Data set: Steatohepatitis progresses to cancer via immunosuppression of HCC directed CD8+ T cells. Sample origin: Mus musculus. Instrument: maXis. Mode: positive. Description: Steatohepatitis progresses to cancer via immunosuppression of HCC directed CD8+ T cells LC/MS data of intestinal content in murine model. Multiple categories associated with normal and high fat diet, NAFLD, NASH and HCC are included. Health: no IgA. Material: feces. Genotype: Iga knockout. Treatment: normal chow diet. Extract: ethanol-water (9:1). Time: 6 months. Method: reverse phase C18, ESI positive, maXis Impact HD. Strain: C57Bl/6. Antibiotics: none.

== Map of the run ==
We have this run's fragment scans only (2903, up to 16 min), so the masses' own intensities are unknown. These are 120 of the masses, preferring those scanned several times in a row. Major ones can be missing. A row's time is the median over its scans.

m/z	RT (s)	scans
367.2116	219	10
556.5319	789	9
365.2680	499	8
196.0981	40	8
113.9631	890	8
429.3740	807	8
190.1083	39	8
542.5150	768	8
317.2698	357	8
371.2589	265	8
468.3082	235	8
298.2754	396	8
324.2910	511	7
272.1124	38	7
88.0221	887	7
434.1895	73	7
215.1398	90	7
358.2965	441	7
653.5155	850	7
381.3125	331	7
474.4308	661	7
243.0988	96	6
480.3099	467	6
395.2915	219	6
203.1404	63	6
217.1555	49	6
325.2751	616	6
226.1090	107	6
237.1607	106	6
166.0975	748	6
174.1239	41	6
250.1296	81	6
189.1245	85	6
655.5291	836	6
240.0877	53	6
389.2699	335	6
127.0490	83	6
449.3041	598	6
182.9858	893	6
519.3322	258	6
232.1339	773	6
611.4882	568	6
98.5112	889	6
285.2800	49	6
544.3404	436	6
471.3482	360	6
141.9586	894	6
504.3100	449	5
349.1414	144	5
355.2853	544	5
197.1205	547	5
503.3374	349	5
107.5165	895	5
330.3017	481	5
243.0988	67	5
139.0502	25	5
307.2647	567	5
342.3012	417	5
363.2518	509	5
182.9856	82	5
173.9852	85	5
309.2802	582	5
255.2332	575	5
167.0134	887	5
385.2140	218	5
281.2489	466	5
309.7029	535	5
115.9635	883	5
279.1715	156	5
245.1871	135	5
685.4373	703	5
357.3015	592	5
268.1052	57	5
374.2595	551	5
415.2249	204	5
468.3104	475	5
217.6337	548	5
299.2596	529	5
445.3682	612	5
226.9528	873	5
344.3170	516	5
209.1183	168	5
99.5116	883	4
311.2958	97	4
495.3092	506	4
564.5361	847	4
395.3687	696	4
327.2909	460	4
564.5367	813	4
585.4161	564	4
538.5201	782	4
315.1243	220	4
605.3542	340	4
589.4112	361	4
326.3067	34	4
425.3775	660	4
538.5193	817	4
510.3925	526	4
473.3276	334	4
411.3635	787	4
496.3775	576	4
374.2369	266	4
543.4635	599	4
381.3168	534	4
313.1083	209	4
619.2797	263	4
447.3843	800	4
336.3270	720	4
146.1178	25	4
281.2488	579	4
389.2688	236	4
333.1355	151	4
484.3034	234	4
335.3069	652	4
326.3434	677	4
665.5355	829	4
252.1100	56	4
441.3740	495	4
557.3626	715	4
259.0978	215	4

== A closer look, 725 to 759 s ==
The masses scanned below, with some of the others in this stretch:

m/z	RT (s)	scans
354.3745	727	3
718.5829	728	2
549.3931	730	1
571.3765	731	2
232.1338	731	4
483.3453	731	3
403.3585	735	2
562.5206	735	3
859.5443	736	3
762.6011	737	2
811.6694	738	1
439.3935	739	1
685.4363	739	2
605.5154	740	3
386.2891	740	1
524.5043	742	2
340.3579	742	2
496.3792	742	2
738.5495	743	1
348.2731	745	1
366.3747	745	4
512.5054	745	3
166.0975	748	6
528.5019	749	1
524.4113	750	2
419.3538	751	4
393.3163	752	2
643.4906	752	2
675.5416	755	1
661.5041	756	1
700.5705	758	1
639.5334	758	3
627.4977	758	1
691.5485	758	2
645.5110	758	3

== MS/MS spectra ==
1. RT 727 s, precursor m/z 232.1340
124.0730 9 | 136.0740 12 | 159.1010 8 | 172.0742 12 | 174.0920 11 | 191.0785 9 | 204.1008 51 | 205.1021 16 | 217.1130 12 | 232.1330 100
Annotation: Ion formula probably C14H18NO2+.

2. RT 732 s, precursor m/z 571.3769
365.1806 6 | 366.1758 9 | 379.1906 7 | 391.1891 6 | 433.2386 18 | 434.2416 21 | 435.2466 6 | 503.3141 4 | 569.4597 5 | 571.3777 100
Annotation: Ion formula probably C36H52NaO4+.

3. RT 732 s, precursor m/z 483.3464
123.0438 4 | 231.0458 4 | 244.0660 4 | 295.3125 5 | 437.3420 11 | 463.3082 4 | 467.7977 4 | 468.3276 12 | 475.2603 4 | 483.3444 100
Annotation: Ion formula probably C31H47O4+. A better scan would help confirm this.

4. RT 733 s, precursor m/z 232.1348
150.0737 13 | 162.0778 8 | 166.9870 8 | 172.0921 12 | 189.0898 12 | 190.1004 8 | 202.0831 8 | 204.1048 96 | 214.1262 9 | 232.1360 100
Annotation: No formula scored well. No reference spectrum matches.

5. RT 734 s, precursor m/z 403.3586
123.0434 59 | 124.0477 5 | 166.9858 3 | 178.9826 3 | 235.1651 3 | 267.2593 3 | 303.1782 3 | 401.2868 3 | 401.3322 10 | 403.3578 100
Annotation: Ion formula probably C27H47O2+. (p = 0.59).
Possible structures for C27H46O2 [M+H]+ (probability): icosyl benzoate, CCCCCCCCCCCCCCCCCCCCOC(=O)c1ccccc1: 19%; 2-octyldodecyl benzoate, CCCCCCCCCCC(CCCCCCCC)COC(=O)c1ccccc1: 3%; none of these: 78%
Peak assignments: 403.3578 precursor; 123.0434 C7H7O2+

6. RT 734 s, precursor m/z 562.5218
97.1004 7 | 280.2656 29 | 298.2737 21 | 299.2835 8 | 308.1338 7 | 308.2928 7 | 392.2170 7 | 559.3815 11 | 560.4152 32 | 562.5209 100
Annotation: Ion formula probably C36H68NO3+.

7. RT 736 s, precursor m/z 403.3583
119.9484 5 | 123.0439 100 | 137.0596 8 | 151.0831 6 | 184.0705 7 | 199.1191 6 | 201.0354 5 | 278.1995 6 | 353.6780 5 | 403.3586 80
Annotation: C27H47O2+; most likely C27H46O2 as [M+H]+. No structure assigned. (p = 0.82).
Peak assignments: 403.3586 precursor; 137.0596 C8H9O2+; 123.0439 C7H7O2+

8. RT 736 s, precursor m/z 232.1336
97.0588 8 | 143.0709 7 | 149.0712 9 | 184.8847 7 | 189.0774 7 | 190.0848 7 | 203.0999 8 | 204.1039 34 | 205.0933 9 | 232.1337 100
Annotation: C14H18NO2+; most likely C14H17NO2 as [M+H]+. No structure assigned.

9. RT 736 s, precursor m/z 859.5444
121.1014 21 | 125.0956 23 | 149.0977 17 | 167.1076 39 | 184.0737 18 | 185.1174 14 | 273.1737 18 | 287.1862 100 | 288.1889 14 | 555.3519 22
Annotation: Ion formula probably C45H79O15+.

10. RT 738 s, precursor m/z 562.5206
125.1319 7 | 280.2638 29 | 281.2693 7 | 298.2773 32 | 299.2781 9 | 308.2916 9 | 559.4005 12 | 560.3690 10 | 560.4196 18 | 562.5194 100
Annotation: Ion formula probably C36H68NO3+.

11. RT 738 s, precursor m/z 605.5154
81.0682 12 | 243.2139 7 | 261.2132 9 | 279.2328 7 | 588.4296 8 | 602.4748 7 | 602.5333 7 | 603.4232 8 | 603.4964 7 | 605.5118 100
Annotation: Ion formula probably C38H69O5+. A better scan would help confirm this.

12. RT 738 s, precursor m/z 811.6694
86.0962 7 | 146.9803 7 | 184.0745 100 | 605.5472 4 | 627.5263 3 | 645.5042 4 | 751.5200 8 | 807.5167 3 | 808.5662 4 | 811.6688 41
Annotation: C47H92N2O6P+; most likely C47H91N2O6P as [M+H]+. No structure assigned. (p = 0.88). Likely class: Sphingolipids. A better scan would help confirm this.
Peak assignments: 811.6688 precursor; 86.0962 C5H12N+

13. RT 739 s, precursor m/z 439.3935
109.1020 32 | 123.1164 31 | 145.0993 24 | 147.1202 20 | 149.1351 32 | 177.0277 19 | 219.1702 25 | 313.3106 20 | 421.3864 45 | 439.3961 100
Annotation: By mass alone: 123.1164 C9H15+. No formula scored well. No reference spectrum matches.

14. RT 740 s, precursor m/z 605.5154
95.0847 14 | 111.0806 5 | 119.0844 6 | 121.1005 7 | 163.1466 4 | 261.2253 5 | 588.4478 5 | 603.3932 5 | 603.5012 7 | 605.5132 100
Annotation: C38H69O5+; most likely C38H68O5 as [M+H]+. No structure assigned.

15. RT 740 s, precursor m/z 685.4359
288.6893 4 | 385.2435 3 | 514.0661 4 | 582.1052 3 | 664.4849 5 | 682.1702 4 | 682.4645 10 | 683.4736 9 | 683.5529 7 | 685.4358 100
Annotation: Ion formula probably C42H63NaO4P+. This ion alone may not settle the call.

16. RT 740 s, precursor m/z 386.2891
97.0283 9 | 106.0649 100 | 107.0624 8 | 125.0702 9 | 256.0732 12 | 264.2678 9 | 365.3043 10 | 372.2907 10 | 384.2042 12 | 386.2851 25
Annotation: By mass alone: 106.0649 C7H8N+, 97.0283 C5H5O2+. No formula scored well. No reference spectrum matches.

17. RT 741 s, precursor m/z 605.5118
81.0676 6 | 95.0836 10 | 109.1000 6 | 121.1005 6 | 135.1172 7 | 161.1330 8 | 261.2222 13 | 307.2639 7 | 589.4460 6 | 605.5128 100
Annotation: By mass alone: 135.1172 C10H15+, 121.1005 C9H13+. No formula scored well. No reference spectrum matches.

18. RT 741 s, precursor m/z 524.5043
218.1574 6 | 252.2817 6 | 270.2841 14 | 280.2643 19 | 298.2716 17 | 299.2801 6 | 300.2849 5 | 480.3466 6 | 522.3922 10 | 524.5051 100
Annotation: Ion formula probably C33H66NO3+.

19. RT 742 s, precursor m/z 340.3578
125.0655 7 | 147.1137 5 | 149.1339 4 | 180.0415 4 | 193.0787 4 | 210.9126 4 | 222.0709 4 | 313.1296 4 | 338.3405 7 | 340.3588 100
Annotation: Ion formula probably C22H46NO+. A better scan would help confirm this.

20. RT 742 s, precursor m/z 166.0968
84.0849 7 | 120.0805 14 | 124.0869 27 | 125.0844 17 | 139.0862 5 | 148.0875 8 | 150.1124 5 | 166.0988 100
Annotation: Mass differences fit HCN to 139.0862. By mass alone: 139.0862 C7H11N2O+, 124.0869 C6H10N3+, 120.0805 C8H10N+. Commonly read as 120.0805 (phenylalanine immonium), though other structures fit. No formula scored well. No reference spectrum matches.

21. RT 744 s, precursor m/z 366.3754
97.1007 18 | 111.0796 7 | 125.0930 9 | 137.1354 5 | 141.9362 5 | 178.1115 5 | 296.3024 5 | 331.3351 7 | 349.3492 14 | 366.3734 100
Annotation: Ion formula C24H48NO+; adduct and structure open. A better scan would help confirm this.

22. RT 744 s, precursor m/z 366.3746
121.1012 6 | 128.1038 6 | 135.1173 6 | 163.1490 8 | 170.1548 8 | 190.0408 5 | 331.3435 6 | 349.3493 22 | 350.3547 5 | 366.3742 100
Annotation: Ion formula probably C24H48NO+. A better scan would help confirm this.

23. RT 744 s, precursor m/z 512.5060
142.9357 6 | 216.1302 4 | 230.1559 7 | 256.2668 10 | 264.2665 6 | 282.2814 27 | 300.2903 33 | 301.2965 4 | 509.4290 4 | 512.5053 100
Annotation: Ion formula probably C32H66NO3+.

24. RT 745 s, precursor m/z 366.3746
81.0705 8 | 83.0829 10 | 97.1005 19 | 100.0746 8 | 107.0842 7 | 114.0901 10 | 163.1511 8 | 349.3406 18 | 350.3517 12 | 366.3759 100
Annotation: By mass alone: 97.1005 C7H13+, 81.0705 C6H9+. No formula scored well. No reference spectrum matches.

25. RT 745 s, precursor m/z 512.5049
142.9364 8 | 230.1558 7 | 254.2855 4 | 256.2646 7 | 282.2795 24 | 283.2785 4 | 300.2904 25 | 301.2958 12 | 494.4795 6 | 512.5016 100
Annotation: Ion formula probably C32H66NO3+. (p = 0.82).
Peak assignments: 512.5016 precursor; 300.2904 C18H38NO2+; 282.2795 C18H36NO+

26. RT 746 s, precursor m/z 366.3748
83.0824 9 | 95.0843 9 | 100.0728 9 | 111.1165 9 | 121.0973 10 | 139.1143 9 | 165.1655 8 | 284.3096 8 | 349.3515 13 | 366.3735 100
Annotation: Ion formula probably C24H48NO+.

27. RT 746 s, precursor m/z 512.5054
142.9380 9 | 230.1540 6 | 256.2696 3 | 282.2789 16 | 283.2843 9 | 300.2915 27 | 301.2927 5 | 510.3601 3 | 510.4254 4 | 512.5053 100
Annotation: Ion formula probably C32H66NO3+.

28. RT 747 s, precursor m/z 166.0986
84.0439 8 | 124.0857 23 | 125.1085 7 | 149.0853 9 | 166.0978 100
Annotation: Ion formula probably C8H12N3O+. A better scan would help confirm this.

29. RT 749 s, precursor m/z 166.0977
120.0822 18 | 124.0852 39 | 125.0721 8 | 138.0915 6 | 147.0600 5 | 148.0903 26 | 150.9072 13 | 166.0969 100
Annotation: Ion formula C8H12N3O+; adduct and structure open. A better scan would help confirm this.

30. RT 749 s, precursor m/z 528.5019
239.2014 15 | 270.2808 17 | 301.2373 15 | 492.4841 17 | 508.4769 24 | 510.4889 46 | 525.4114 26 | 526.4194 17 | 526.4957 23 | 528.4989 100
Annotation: Ion formula probably C32H66NO4+. A better scan would help confirm this.

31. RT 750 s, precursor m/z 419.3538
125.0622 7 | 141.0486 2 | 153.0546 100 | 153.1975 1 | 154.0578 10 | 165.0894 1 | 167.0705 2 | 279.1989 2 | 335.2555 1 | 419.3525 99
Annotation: Ion formula probably C27H47O3+. A better scan would help confirm this. (p = 0.84).
Peak assignments: 419.3525 precursor; 153.0546 C8H9O3+

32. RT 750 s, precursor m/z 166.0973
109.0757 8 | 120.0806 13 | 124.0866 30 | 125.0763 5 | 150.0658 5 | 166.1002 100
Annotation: Mass differences fit C2H2O to 124.0866. By mass alone: 124.0866 C6H10N3+, 120.0806 C8H10N+, 109.0757 C6H9N2+. Commonly read as 120.0806 (phenylalanine immonium), though other structures fit. Ranked ion formulas (unconfirmed): C8H12N3O+, score 0.26. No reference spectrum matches.

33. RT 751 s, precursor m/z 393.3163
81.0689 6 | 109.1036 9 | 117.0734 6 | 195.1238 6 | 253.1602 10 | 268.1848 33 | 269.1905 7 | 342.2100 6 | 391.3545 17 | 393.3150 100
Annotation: Ion formula probably C28H41O+. A better scan would help confirm this.

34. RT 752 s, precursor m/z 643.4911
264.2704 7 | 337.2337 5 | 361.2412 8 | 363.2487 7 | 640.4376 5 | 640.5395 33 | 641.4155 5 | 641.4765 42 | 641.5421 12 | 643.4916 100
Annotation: Ion formula probably C38H68NaO6+. A better scan would help confirm this.

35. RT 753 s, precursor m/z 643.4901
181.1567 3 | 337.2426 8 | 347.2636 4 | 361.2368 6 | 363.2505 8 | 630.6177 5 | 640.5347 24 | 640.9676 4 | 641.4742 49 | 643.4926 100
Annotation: Ion formula probably C38H68NaO6+. A better scan would help confirm this.

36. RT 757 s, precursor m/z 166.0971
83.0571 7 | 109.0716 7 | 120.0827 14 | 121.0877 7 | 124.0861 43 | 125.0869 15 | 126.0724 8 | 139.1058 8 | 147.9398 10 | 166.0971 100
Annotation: Mass differences fit C2H2O to 124.0861. By mass alone: 124.0861 C6H10N3+. No formula scored well. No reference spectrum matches.

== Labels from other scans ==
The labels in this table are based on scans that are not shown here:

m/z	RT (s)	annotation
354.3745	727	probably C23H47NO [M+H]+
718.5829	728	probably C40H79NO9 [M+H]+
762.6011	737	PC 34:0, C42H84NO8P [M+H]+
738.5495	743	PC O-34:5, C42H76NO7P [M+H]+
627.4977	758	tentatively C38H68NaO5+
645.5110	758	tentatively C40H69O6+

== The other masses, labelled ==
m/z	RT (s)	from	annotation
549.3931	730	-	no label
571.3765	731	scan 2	tentatively C36H52NaO4+
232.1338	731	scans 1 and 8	probably C14H17NO2 [M+H]+
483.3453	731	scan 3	tentatively C31H47O4+
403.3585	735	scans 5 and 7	probably C27H46O2 [M+H]+
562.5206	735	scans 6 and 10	tentatively C36H68NO3+
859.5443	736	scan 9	tentatively C45H79O15+
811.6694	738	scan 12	probably C47H91N2O6P [M+H]+
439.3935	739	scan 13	no label
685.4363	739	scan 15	tentatively C42H63NaO4P+
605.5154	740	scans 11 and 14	probably C38H68O5 [M+H]+
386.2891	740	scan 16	no label
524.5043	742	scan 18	tentatively C33H66NO3+
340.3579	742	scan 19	tentatively C22H46NO+
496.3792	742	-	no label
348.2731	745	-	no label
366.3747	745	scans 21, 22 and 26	probably C24H48NO+
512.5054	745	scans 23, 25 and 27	tentatively C32H66NO3+
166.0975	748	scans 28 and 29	tentatively C8H12N3O+
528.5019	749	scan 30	tentatively C32H66NO4+
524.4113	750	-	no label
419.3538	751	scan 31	tentatively C27H47O3+
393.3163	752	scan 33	tentatively C28H41O+
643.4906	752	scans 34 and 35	tentatively C38H68NaO6+
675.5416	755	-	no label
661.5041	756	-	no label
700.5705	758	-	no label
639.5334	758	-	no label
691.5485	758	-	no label